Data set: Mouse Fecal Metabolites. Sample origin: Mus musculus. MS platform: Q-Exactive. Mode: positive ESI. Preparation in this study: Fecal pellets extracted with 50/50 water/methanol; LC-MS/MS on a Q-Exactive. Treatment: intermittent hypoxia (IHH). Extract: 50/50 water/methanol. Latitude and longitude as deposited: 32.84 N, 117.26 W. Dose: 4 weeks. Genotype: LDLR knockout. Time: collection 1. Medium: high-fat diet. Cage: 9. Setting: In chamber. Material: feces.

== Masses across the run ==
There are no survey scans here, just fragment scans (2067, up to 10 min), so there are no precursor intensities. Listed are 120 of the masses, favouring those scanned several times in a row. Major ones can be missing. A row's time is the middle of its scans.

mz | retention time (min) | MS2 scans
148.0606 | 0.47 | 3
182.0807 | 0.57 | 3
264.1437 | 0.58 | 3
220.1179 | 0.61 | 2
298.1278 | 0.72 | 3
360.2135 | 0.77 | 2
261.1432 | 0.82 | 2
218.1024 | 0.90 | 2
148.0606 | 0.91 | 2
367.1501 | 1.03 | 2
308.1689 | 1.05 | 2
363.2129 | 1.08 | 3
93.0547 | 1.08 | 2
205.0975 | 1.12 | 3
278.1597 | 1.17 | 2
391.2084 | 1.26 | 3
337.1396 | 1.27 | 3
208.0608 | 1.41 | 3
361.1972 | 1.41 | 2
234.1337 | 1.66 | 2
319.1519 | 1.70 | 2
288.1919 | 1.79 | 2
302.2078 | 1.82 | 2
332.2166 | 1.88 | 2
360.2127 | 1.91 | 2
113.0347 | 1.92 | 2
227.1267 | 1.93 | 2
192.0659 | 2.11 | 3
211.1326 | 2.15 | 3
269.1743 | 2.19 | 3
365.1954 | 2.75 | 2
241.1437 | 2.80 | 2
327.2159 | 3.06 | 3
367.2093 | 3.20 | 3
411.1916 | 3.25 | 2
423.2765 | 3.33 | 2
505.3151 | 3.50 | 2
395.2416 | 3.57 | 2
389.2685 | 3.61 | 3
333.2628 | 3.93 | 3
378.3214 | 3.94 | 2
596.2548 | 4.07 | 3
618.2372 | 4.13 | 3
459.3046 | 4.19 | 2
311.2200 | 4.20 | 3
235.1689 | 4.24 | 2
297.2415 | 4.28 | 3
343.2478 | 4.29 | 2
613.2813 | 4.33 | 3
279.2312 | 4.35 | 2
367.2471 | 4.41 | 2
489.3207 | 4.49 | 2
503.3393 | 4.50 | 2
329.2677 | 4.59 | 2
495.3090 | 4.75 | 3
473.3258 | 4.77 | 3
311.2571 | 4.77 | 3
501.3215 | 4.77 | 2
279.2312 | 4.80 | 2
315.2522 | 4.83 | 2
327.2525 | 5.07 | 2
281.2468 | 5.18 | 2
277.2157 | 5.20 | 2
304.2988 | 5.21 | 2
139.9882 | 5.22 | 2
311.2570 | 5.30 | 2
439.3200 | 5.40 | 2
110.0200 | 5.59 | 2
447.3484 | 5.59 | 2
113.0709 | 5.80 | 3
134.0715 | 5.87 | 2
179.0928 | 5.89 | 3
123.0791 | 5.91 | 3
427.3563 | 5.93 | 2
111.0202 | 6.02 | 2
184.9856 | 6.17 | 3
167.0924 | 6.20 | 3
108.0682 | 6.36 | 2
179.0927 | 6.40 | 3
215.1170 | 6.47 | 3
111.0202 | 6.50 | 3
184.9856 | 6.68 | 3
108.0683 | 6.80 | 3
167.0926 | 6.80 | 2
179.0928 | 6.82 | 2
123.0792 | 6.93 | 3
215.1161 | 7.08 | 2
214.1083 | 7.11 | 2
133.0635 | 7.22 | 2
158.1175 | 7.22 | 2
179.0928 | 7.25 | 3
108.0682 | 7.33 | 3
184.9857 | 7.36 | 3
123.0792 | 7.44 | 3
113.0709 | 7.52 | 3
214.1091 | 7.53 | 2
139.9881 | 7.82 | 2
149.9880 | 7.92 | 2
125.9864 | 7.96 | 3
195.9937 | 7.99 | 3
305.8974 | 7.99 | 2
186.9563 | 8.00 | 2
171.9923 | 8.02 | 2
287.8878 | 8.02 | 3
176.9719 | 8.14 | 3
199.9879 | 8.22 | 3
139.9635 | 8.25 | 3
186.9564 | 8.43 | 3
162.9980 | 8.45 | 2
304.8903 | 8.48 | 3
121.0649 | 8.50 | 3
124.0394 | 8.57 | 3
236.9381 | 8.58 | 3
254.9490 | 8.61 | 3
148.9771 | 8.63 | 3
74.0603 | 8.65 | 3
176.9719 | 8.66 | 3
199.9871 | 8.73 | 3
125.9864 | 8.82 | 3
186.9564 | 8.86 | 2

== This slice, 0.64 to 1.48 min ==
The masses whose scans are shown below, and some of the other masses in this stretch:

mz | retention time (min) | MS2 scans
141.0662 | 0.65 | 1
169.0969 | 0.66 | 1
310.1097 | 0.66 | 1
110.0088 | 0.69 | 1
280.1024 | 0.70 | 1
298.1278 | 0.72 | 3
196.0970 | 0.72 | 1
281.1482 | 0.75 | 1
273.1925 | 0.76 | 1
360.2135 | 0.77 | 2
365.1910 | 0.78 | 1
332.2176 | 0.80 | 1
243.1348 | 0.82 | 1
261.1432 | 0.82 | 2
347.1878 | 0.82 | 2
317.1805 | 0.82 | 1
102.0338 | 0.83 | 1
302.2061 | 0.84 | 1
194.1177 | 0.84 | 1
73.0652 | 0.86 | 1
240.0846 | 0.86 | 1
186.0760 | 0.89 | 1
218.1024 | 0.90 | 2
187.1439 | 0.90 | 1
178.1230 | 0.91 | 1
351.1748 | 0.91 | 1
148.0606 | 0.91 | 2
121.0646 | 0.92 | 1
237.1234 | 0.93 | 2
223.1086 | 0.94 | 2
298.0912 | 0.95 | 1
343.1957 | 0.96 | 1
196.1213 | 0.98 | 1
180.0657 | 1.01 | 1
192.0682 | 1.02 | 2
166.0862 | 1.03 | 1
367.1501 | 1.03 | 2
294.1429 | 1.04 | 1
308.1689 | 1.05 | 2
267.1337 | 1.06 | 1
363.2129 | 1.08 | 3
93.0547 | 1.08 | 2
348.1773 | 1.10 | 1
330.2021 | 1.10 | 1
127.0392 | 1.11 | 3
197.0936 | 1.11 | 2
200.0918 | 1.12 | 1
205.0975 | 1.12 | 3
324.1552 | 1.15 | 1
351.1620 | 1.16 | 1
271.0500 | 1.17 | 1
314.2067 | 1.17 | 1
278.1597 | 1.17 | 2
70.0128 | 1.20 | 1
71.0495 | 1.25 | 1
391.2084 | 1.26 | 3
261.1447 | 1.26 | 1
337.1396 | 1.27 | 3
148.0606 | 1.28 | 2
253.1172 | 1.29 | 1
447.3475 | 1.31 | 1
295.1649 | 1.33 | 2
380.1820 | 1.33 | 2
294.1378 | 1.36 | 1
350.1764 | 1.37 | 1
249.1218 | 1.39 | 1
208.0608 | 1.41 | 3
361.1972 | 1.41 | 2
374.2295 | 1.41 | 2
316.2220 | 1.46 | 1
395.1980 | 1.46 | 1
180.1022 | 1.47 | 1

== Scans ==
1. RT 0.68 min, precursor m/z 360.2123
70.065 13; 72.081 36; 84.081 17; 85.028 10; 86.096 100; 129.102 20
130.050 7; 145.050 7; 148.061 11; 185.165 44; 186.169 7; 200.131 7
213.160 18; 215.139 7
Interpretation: C16H30N3O6+; most likely C16H29N3O6 as [M+H]+. No structure assigned. A better scan would help confirm this. (p = 0.77).
Candidates for C16H29N3O6 [M+H]+, with the chance of each:
  0.04 Val-Ile-Glu, CCC(C)C(NC(=O)C(N)C(C)C)C(=O)NC(CCC(=O)O)C(=O)O
  0.03 Leu-Val-Glu, CC(C)CC(N)C(=O)NC(C(=O)NC(CCC(=O)O)C(=O)O)C(C)C
  0.03 Ile-Val-Glu, CCC(C)C(N)C(=O)NC(C(=O)NC(CCC(=O)O)C(=O)O)C(C)C
  0.90 other
Peak formulas, by exact mass:
  215.139 C10H19N2O3+ (C6H11NO3 lost)
  213.160 C11H21N2O2+ (C5H9NO4 lost)
  185.165 C10H21N2O+ (C6H9NO5 lost)
  148.061 C5H10NO4+
  145.050 C6H9O4+
  130.050 C5H8NO3+
  129.102 C6H13N2O+
  86.096 C5H12N+
  85.028 C4H5O2+
  84.081 C5H10N+
  72.081 C4H10N+
  70.065 C4H8N+

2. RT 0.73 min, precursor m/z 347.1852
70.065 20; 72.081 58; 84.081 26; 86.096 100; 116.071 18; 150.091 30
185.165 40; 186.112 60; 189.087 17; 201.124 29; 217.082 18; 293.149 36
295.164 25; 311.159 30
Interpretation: Low-mass fragments fit 116.071 C5H10NO2+, 86.096 C5H12N+, 84.081 C5H10N+, 72.081 C4H10N+, 70.065 C4H8N+. Commonly read as 86.096 (leucine or isoleucine immonium), 84.081 (lysine or pipecolate immonium), 70.065 (proline immonium), though other structures fit.

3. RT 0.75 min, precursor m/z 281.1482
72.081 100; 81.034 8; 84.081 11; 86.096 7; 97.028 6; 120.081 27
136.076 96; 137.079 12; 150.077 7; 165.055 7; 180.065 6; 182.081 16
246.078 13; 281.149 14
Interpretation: [M+H]+ of C14H20N2O4; a weak lead is Val-Tyr, CC(C)C(N)C(=O)NC(Cc1ccc(O)cc1)C(=O)O or something close to it. (p = 0.69).
Peak formulas, by exact mass:
  281.149 precursor
  182.081 C9H12NO3+ (C5H9NO lost)
  180.065 C9H10NO3+ (C5H11NO lost)
  165.055 C9H9O3+ (C5H12N2O lost)
  150.077 C5H12NO4+ (C9H9N lost)
  136.076 C8H10NO+ (C6H11NO3 lost)
  120.081 C8H10N+ (C6H11NO4 lost)
  97.028 C5H5O2+ (C9H16N2O2 lost)
  86.096 C5H12N+ (C9H9NO4 lost)
  84.081 C5H10N+ (C9H11NO4 lost)
  81.034 C5H5O+
  72.081 C4H10N+

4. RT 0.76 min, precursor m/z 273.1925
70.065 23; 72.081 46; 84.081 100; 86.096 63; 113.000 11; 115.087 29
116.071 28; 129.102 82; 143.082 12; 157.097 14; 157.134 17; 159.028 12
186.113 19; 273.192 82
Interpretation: Ion formula probably C12H25N4O3+. (p = 0.51).
Peak formulas, by exact mass:
  273.192 precursor
  186.113 C9H16NO3+ (C3H9N3 lost)
  157.134 C8H17N2O+ (C4H8N2O2 lost)
  157.097 C7H13N2O2+ (C5H12N2O lost)
  143.082 C6H11N2O2+ (C6H14N2O lost)
  129.102 C6H13N2O+ (C6H12N2O2 lost)
  116.071 C5H10NO2+ (C7H15N3O lost)
  115.087 C5H11N2O+ (C7H14N2O2 lost)
  86.096 C5H12N+ (C7H13N3O3 lost)
  84.081 C5H10N+ (C7H15N3O3 lost)
  72.081 C4H10N+
  70.065 C4H8N+

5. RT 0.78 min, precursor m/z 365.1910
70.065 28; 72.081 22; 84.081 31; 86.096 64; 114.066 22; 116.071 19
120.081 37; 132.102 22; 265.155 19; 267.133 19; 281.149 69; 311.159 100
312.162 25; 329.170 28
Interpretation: C15H29N2O8+; most likely C15H28N2O8 as [M+H]+. No structure assigned. (p = 0.72).
Peak formulas, by exact mass:
  329.170 C15H25N2O6+ (2 H2O lost)
  311.159 C15H23N2O5+ (3 H2O lost)
  281.149 C14H21N2O4+
  267.133 C13H19N2O4+
  265.155 C14H21N2O3+
  132.102 C6H14NO2+
  120.081 C8H10N+
  116.071 C5H10NO2+
  86.096 C5H12N+
  84.081 C5H10N+
  72.081 C4H10N+
  70.065 C4H8N+

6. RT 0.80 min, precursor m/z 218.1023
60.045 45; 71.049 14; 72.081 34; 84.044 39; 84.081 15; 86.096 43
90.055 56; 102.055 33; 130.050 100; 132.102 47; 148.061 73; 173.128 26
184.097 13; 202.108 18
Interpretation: C9H16NO5+; most likely C9H15NO5 as [M+H]+. No structure assigned. (p = 0.96). Class: Carboxylic acids and derivatives.
Candidates for C9H15NO5 [M+H]+, with the chance of each:
  0.45 2-(butanoylamino)pentanedioic acid, CCCC(=O)NC(CCC(=O)O)C(=O)O
  0.55 other
Peak formulas, by exact mass:
  148.061 C5H10NO4+ (C4H6O lost)
  132.102 C6H14NO2+ (C3H2O3 lost)
  130.050 C5H8NO3+ (C4H8O2 lost)
  102.055 C4H8NO2+ (C5H8O3 lost)
  90.055 C3H8NO2+ (C6H8O3 lost)
  86.096 C5H12N+ (C4H4O5 lost)
  84.081 C5H10N+ (C4H6O5 lost)
  84.044 C4H6NO+ (C5H10O4 lost)
  72.081 C4H10N+ (C5H6O5 lost)
  71.049 C4H7O+ (C5H9NO4 lost)
  60.045 C2H6NO+ (C7H10O4 lost)

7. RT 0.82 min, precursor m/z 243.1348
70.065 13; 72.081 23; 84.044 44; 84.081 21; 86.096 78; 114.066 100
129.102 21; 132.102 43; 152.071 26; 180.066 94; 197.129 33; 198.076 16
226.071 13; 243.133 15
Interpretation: The ion is C11H19N2O4+. (p = 0.99).
Peak formulas, by exact mass:
  243.133 precursor
  198.076 C9H12NO4+ (C2H7N lost)
  197.129 C10H17N2O2+ (CH2O2 lost)
  180.066 C9H10NO3+
  152.071 C8H10NO2+ (C3H9NO2 lost)
  132.102 C6H14NO2+ (C5H5NO2 lost)
  129.102 C6H13N2O+ (C5H6O3 lost)
  86.096 C5H12N+ (C6H7NO4 lost)
  84.081 C5H10N+ (C6H9NO4 lost)
  84.044 C4H6NO+ (C7H13NO3 lost)
  72.081 C4H10N+ (C7H9NO4 lost)
  70.065 C4H8N+ (C7H11NO4 lost)

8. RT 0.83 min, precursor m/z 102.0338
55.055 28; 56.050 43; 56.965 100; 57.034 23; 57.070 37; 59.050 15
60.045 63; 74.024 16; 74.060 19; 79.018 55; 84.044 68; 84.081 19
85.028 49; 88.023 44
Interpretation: Unassigned.

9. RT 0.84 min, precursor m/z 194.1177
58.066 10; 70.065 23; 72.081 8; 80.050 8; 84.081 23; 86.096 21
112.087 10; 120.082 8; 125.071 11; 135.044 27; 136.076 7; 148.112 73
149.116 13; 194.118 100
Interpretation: [M+H]+ of C11H15NO2; best candidate, uncertain: 2-(ethylamino)-3-phenylpropanoic acid, CCNC(Cc1ccccc1)C(=O)O. (p = 0.52).
Candidates for C11H15NO2 [M+H]+, with the chance of each:
  0.52 2-(ethylamino)-3-phenylpropanoic acid, CCNC(Cc1ccccc1)C(=O)O
  0.04 N,N-Dimethyl-phenylalanine, CN(C)C(Cc1ccccc1)C(=O)O
  0.44 other
Peak formulas, by exact mass:
  194.118 precursor
  148.112 C10H14N+ (CH2O2 lost)
  136.076 C8H10NO+ (C3H6O lost)
  135.044 C8H7O2+ (C3H9N lost)
  86.096 C5H12N+ (C6H4O2 lost)
  84.081 C5H10N+ (C6H6O2 lost)
  80.050 C5H6N+ (C6H10O2 lost)
  72.081 C4H10N+ (C7H6O2 lost)
  70.065 C4H8N+ (C7H8O2 lost)
  58.066 C3H8N+ (C8H8O2 lost)

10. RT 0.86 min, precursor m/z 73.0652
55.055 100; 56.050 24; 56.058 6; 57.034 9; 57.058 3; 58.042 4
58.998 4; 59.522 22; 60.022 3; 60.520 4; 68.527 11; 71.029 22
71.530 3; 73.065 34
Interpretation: C4H9O+; most likely C4H8O as [M+H]+. No structure assigned. (p = 0.99). Class: Organooxygen compounds.
Candidates for C4H8O [M+H]+, with the chance of each:
  0.39 2-methylpropanal, CC(C)C=O
  0.11 Butanone, CCC(C)=O
  0.50 other
Peak formulas, by exact mass:
  73.065 precursor
  57.034 C3H5O+ (CH4 lost)
  55.055 C4H7+ (H2O lost)

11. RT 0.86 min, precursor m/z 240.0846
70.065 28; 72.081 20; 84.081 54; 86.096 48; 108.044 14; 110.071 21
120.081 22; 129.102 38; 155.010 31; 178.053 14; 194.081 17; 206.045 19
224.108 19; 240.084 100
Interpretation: Elutes with scan 6, and together they fit one molecule, C9H15NO5, as [M+H]+ there and [M+Na]+ here. Going by this scan only: Low-mass fragments fit 86.096 C5H12N+, 84.081 C5H10N+, 72.081 C4H10N+, 70.065 C4H8N+. Commonly read as 86.096 (leucine or isoleucine immonium), 84.081 (lysine or pipecolate immonium), 70.065 (proline immonium), though other structures fit.

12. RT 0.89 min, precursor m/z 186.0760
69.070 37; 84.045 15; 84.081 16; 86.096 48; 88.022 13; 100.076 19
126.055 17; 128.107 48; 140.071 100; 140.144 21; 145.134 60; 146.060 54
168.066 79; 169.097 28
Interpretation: C8H12NO4+; most likely C8H11NO4 as [M+H]+. No structure assigned. (p = 0.82).
Peak formulas, by exact mass:
  168.066 C8H10NO3+ (H2O lost)
  140.071 C7H10NO2+ (CH2O2 lost)
  126.055 C6H8NO2+ (C2H4O2 lost)
  100.076 C5H10NO+ (C3H2O3 lost)
  86.096 C5H12N+ (C3O4 lost)
  84.081 C5H10N+ (C3H2O4 lost)
  84.045 C4H6NO+ (C4H6O3 lost)
  69.070 C5H9+ (C3H3NO4 lost)

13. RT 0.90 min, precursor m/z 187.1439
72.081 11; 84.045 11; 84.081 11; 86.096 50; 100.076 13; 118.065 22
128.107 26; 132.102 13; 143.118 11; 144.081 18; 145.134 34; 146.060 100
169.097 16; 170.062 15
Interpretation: The ion is C9H19N2O2+. Possibly formed in the source. (p = 0.98).
Peak formulas, by exact mass:
  145.134 C7H17N2O+ (C2H2O lost)
  143.118 C7H15N2O+ (C2H4O lost)
  132.102 C6H14NO2+ (C3H5N lost)
  128.107 C7H14NO+ (C2H5NO lost)
  100.076 C5H10NO+ (C4H9NO lost)
  86.096 C5H12N+ (C4H7NO2 lost)
  84.081 C5H10N+ (C4H9NO2 lost)
  84.045 C4H6NO+ (C5H13NO lost)
  72.081 C4H10N+ (C5H9NO2 lost)

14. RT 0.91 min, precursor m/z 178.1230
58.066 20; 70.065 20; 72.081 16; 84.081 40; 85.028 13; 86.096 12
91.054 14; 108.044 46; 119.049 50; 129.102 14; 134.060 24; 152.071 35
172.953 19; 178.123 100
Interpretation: C11H16NO+; most likely C11H15NO as [M+H]+. No structure assigned. (p = 0.76).
Peak formulas, by exact mass:
  178.123 precursor
  134.060 C8H8NO+ (C3H8 lost)
  119.049 C8H7O+ (C3H9N lost)
  108.044 C6H6NO+ (C5H10 lost)
  91.054 C7H7+ (C4H9NO lost)
  86.096 C5H12N+ (C6H4O lost)
  84.081 C5H10N+ (C6H6O lost)
  72.081 C4H10N+ (C7H6O lost)
  70.065 C4H8N+ (C7H8O lost)
  58.066 C3H8N+ (C8H8O lost)

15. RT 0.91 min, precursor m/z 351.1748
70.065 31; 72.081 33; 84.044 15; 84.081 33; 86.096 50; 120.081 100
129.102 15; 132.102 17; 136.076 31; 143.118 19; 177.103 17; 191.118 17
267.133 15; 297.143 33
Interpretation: C14H27N2O8+; most likely C14H26N2O8 as [M+H]+. No structure assigned. (p = 0.82). Class: Carboxylic acids and derivatives. A better scan would help confirm this.
Peak formulas, by exact mass:
  297.143 C14H21N2O5+ (3 H2O lost)
  267.133 C13H19N2O4+
  191.118 C11H15N2O+
  177.103 C10H13N2O+
  143.118 C7H15N2O+
  136.076 C8H10NO+
  132.102 C6H14NO2+
  129.102 C6H13N2O+
  120.081 C8H10N+
  86.096 C5H12N+
  84.081 C5H10N+
  84.044 C4H6NO+
  72.081 C4H10N+
  70.065 C4H8N+

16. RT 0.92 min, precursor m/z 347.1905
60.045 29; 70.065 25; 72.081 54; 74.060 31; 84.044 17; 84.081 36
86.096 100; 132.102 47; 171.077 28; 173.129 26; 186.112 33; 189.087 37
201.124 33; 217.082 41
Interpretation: C14H27N4O6+; most likely C14H26N4O6 as [M+H]+. No structure assigned. (p = 0.82).
Peak formulas, by exact mass:
  217.082 C8H13N2O5+ (C6H14N2O lost)
  201.124 C9H17N2O3+ (C5H10N2O3 lost)
  189.087 C7H13N2O4+ (C7H14N2O2 lost)
  186.112 C9H16NO3+ (C5H11N3O3 lost)
  173.129 C8H17N2O2+ (C6H10N2O4 lost)
  171.077 C7H11N2O3+ (C7H16N2O3 lost)
  132.102 C6H14NO2+
  86.096 C5H12N+
  84.081 C5H10N+
  84.044 C4H6NO+
  74.060 C3H8NO+
  72.081 C4H10N+
  70.065 C4H8N+
  60.045 C2H6NO+

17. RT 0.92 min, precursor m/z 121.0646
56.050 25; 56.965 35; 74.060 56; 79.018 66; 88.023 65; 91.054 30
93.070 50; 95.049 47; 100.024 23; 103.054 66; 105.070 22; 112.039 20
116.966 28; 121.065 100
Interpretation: Mass differences fit H2O to 103.054, CO to 93.070, CH2O to 91.054, C3H6 to 79.018. Low-mass fragments fit 105.070 C8H9+, 103.054 C8H7+, 93.070 C7H9+, 91.054 C7H7+, 79.018 C5H3O+. Commonly read as 91.054 (benzyl or tropylium), though other structures fit.

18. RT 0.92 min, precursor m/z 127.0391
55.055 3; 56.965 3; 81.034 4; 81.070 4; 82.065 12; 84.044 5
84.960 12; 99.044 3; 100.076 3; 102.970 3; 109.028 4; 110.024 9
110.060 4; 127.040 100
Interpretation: Mass differences fit H2O to 109.028, CO to 99.044, CH2O2 to 81.034. Low-mass fragments fit 55.055 C4H7+.

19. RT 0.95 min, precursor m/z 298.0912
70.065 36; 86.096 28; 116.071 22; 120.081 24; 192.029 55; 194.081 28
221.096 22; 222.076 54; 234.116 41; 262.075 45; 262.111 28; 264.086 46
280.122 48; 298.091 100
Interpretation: Low-mass fragments fit 120.081 C8H10N+, 116.071 C5H10NO2+, 86.096 C5H12N+, 70.065 C4H8N+. Commonly read as 120.081 (phenylalanine immonium), 86.096 (leucine or isoleucine immonium), 70.065 (proline immonium), though other structures fit.

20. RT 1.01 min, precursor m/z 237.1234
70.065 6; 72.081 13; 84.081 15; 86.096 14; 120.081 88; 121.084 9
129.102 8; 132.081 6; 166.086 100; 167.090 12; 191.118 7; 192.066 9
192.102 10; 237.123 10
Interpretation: C12H17N2O3+; most likely C12H16N2O3 as [M+H]+. No structure assigned. (p = 0.98).
Candidates for C12H16N2O3 [M+H]+, with the chance of each:
  0.26 Ala-phe, CC(N)C(=O)NC(Cc1ccccc1)C(=O)O
  0.05 beta-Ala-Phe, NCCC(=O)NC(Cc1ccccc1)C(=O)O
  0.03 2-[[2-(methylamino)acetyl]amino]-3-phenylpropanoic acid, CNCC(=O)NC(Cc1ccccc1)C(=O)O (in silico)
  0.66 other
Peak formulas, by exact mass:
  237.123 precursor
  192.102 C11H14NO2+ (CH3NO lost)
  192.066 C10H10NO3+ (C2H7N lost)
  191.118 C11H15N2O+ (CH2O2 lost)
  166.086 C9H12NO2+ (C3H5NO lost)
  132.081 C9H10N+ (C3H7NO3 lost)
  129.102 C6H13N2O+ (C6H4O2 lost)
  120.081 C8H10N+ (C4H7NO3 lost)
  86.096 C5H12N+ (C7H5NO3 lost)
  84.081 C5H10N+ (C7H7NO3 lost)
  72.081 C4H10N+ (C8H7NO3 lost)
  70.065 C4H8N+ (C8H9NO3 lost)

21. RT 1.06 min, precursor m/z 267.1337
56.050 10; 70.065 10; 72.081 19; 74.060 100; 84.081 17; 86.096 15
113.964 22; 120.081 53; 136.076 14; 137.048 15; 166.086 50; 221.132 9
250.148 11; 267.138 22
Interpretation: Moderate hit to H-Thr-Phe-OH, C(=O)(O)C(Cc1ccccc1)NC(=O)C(N)C(C)O; C13H18N2O4 as [M+H]+. The formula is firmer than the structure.
Peak formulas, by exact mass:
  166.086 C9H12NO2+ (C4H7NO2 lost)
  136.076 C8H10NO+ (C5H9NO3 lost)
  120.081 C8H10N+ (C5H9NO4 lost)
  86.096 C5H12N+ (C8H7NO4 lost)
  84.081 C5H10N+ (C8H9NO4 lost)
  74.060 C3H8NO+ (C10H11NO3 lost)
  72.081 C4H10N+ (C9H9NO4 lost)
  70.065 C4H8N+ (C9H11NO4 lost)
  56.050 C3H6N+

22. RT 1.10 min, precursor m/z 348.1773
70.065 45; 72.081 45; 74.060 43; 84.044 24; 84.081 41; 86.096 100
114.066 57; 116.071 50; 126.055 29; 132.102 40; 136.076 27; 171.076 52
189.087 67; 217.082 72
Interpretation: C14H26N3O7+; most likely C14H25N3O7 as [M+H]+. No structure assigned. (p = 0.96).
Peak formulas, by exact mass:
  217.082 C8H13N2O5+ (C6H13NO2 lost)
  189.087 C7H13N2O4+ (C7H13NO3 lost)
  171.076 C7H11N2O3+ (C7H15NO4 lost)
  136.076 C8H10NO+
  132.102 C6H14NO2+
  126.055 C6H8NO2+
  116.071 C5H10NO2+
  114.066 C4H8N3O+
  86.096 C5H12N+
  84.081 C5H10N+
  84.044 C4H6NO+
  74.060 C3H8NO+
  72.081 C4H10N+
  70.065 C4H8N+

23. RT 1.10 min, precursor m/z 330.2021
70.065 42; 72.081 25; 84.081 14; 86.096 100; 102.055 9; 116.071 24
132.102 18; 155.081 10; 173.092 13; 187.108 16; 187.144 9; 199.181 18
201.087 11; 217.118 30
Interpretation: C15H28N3O5+; most likely C15H27N3O5 as [M+H]+. No structure assigned. (p = 0.97).
Candidates for C15H27N3O5 [M+H]+, with the chance of each:
  0.09 Ile-Pro-Thr, CCC(C)C(N)C(=O)N1CCCC1C(=O)NC(C(=O)O)C(C)O
  0.06 Leu-Pro-Thr, CC(C)CC(N)C(=O)N1CCCC1C(=O)NC(C(=O)O)C(C)O
  0.85 other
Peak formulas, by exact mass:
  217.118 C9H17N2O4+ (C6H11NO lost)
  201.087 C8H13N2O4+ (C7H15NO lost)
  199.181 C11H23N2O+ (C4H5NO4 lost)
  187.144 C9H19N2O2+ (C6H9NO3 lost)
  187.108 C8H15N2O3+ (C7H13NO2 lost)
  173.092 C7H13N2O3+ (C8H15NO2 lost)
  155.081 C7H11N2O2+ (C8H17NO3 lost)
  132.102 C6H14NO2+ (C9H14N2O3 lost)
  116.071 C5H10NO2+
  102.055 C4H8NO2+
  86.096 C5H12N+
  84.081 C5H10N+
  72.081 C4H10N+
  70.065 C4H8N+

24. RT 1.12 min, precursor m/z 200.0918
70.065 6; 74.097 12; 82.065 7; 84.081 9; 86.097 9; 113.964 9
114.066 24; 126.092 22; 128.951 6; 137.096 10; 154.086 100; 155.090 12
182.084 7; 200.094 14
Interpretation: The ion is C9H14NO4+. (p = 1.00).
Candidates for C9H13NO4 [M+H]+, with the chance of each:
  0.14 1-(2-oxopropanoyl)piperidine-2-carboxylic acid, CC(=O)C(=O)N1CCCCC1C(=O)O
  0.86 other
Peak formulas, by exact mass:
  200.094 precursor
  154.086 C8H12NO2+ (CH2O2 lost)
  126.092 C7H12NO+ (C2H2O3 lost)
  86.097 C5H12N+ (C4H2O4 lost)
  84.081 C5H10N+ (C4H4O4 lost)
  82.065 C5H8N+ (C4H6O4 lost)
  70.065 C4H8N+ (C5H6O4 lost)

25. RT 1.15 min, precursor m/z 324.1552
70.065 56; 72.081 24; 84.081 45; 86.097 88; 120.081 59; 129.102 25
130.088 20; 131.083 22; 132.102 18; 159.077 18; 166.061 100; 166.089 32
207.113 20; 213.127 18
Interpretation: C15H22N3O5+; most likely C15H21N3O5 as [M+H]+. No structure assigned. (p = 0.95).
Candidates for C15H21N3O5 [M+H]+, with the chance of each:
  0.22 Gly-Thr-Phe, CC(O)C(NC(=O)CN)C(=O)NC(Cc1ccccc1)C(=O)O
  0.05 Thr-Gly-Phe, CC(O)C(N)C(=O)NCC(=O)NC(Cc1ccccc1)C(=O)O
  0.73 other
Peak formulas, by exact mass:
  207.113 C11H15N2O2+ (C4H7NO3 lost)
  166.061 C7H8N3O2+ (C8H14O3 lost)
  159.077 C6H11N2O3+ (C9H11NO2 lost)
  132.102 C6H14NO2+ (C9H8N2O3 lost)
  129.102 C6H13N2O+ (C9H9NO4 lost)
  120.081 C8H10N+
  86.097 C5H12N+
  84.081 C5H10N+
  72.081 C4H10N+
  70.065 C4H8N+

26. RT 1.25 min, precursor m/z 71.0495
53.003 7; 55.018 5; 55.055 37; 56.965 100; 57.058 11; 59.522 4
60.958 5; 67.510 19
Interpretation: Ion formula probably C4H7O+. Possibly formed in the source. Much of the strong signal is not assigned to this ion.

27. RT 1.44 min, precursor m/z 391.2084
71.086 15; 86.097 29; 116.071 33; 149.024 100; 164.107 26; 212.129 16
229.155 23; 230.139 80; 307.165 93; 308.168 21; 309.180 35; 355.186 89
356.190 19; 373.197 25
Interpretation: C17H31N2O8+; most likely C17H30N2O8 as [M+H]+. No structure assigned. A better scan would help confirm this. (p = 0.88).
Candidates for C17H30N2O8 [M+H]+, with the chance of each:
  0.12 CC(C)CC(NCC(=O)C(O)C(O)C(O)CO)C(=O)N1CCCC1C(=O)O (in silico)
  0.88 other
Peak formulas, by exact mass:
  373.197 C17H29N2O7+ (H2O lost)
  355.186 C17H27N2O6+ (2 H2O lost)
  309.180 C16H25N2O4+
  307.165 C16H23N2O4+
  230.139 C11H20NO4+ (C6H11NO4 lost)
  229.155 C11H21N2O3+ (C6H10O5 lost)
  212.129 C11H18NO3+ (C6H13NO5 lost)
  164.107 C10H14NO+
  149.024 C8H5O3+
  116.071 C5H10NO2+
  86.097 C5H12N+
  71.086 C5H11+

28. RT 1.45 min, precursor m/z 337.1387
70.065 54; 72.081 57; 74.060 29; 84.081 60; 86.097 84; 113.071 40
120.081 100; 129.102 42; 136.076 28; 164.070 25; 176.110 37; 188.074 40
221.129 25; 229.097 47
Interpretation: C16H21N2O6+; most likely C16H20N2O6 as [M+H]+. No structure assigned. A better scan would help confirm this. (p = 0.82).
Peak formulas, by exact mass:
  229.097 C13H13N2O2+ (C3H8O4 lost)
  221.129 C12H17N2O2+ (C4H4O4 lost)
  164.070 C9H10NO2+ (C7H11NO4 lost)
  136.076 C8H10NO+
  129.102 C6H13N2O+
  120.081 C8H10N+
  113.071 C5H9N2O+
  86.097 C5H12N+
  84.081 C5H10N+
  74.060 C3H8NO+
  72.081 C4H10N+
  70.065 C4H8N+

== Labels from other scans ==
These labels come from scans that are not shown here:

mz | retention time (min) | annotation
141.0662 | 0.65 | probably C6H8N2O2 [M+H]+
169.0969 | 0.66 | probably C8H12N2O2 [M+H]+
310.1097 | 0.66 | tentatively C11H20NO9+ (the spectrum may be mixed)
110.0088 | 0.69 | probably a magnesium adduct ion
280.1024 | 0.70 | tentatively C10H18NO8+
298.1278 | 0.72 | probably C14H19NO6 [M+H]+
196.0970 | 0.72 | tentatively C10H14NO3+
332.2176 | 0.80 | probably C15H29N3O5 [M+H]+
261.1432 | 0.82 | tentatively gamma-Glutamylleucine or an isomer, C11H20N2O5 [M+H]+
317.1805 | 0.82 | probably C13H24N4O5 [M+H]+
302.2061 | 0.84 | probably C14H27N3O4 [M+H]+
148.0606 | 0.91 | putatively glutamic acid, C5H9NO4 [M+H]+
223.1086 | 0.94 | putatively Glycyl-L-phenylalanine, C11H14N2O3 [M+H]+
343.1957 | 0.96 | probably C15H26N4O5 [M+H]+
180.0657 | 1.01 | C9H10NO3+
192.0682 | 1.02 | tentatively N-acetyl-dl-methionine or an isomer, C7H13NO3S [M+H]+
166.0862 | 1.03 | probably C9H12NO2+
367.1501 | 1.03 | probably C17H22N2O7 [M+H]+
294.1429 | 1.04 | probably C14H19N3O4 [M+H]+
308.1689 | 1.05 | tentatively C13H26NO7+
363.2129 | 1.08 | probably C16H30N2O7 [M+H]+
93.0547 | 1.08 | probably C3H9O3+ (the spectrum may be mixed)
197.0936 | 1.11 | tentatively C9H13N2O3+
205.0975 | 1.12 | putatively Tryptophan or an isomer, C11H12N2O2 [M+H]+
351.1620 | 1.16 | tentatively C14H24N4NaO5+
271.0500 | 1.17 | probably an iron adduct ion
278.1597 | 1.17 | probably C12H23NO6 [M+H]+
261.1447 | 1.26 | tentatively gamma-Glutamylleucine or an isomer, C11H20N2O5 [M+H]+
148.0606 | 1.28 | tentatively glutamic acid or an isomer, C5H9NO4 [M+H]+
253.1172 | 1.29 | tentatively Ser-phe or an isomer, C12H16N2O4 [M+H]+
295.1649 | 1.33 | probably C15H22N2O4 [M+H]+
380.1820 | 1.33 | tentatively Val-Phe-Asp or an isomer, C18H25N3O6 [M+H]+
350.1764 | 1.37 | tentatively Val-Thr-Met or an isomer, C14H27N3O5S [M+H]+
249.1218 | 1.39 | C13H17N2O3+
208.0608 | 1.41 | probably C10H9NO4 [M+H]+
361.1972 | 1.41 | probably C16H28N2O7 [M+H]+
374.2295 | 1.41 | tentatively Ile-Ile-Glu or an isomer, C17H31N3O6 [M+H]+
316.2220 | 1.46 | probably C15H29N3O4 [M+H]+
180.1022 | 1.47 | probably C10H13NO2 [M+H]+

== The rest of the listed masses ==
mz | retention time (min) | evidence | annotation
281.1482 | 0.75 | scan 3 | tentatively Val-Tyr or an isomer, C14H20N2O4 [M+H]+
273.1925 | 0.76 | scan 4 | tentatively C12H25N4O3+
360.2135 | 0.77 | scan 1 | probably C16H29N3O6 [M+H]+
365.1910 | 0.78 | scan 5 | probably C15H28N2O8 [M+H]+
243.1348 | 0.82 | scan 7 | C11H19N2O4+
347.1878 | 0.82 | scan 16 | probably C14H26N4O6 [M+H]+
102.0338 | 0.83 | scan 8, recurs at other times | unlabelled (perhaps background, or a peak's tail)
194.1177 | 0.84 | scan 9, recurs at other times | tentatively 2-(ethylamino)-3-phenylpropanoic acid, C11H15NO2 [M+H]+ (perhaps background, or a peak's tail)
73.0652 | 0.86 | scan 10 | probably C4H8O [M+H]+
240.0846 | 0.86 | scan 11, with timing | probably [M+Na]+ of the molecule that gives 218.1024 (C9H15NO5)
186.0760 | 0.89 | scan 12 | probably C8H11NO4 [M+H]+
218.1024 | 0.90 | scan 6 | probably C9H15NO5 [M+H]+
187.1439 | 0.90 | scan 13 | C9H19N2O2+
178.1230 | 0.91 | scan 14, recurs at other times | probably C11H15NO [M+H]+ (perhaps background, or a peak's tail)
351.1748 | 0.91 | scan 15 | probably C14H26N2O8 [M+H]+
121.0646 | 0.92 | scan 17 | unlabelled
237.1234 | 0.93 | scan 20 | probably C12H16N2O3 [M+H]+
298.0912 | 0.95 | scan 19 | unlabelled
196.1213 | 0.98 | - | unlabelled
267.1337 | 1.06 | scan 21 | tentatively H-Thr-Phe-OH or an isomer, C13H18N2O4 [M+H]+
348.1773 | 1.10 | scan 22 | probably C14H25N3O7 [M+H]+
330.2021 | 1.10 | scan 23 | probably C15H27N3O5 [M+H]+
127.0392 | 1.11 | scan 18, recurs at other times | unlabelled (perhaps background, or a peak's tail)
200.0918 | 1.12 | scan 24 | C9H14NO4+
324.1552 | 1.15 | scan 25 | probably C15H21N3O5 [M+H]+
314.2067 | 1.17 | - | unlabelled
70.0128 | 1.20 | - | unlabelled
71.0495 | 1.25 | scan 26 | tentatively C4H7O+ (the spectrum may be mixed)
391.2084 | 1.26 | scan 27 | probably C17H30N2O8 [M+H]+
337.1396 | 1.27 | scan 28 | probably C16H20N2O6 [M+H]+
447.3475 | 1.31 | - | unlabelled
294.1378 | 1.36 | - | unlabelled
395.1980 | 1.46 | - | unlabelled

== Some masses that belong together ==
- At 0.90 min, 2 masses probably come from one molecule, C9H15NO5: 218.1024 [M+H]+ and 240.0846 [M+Na]+.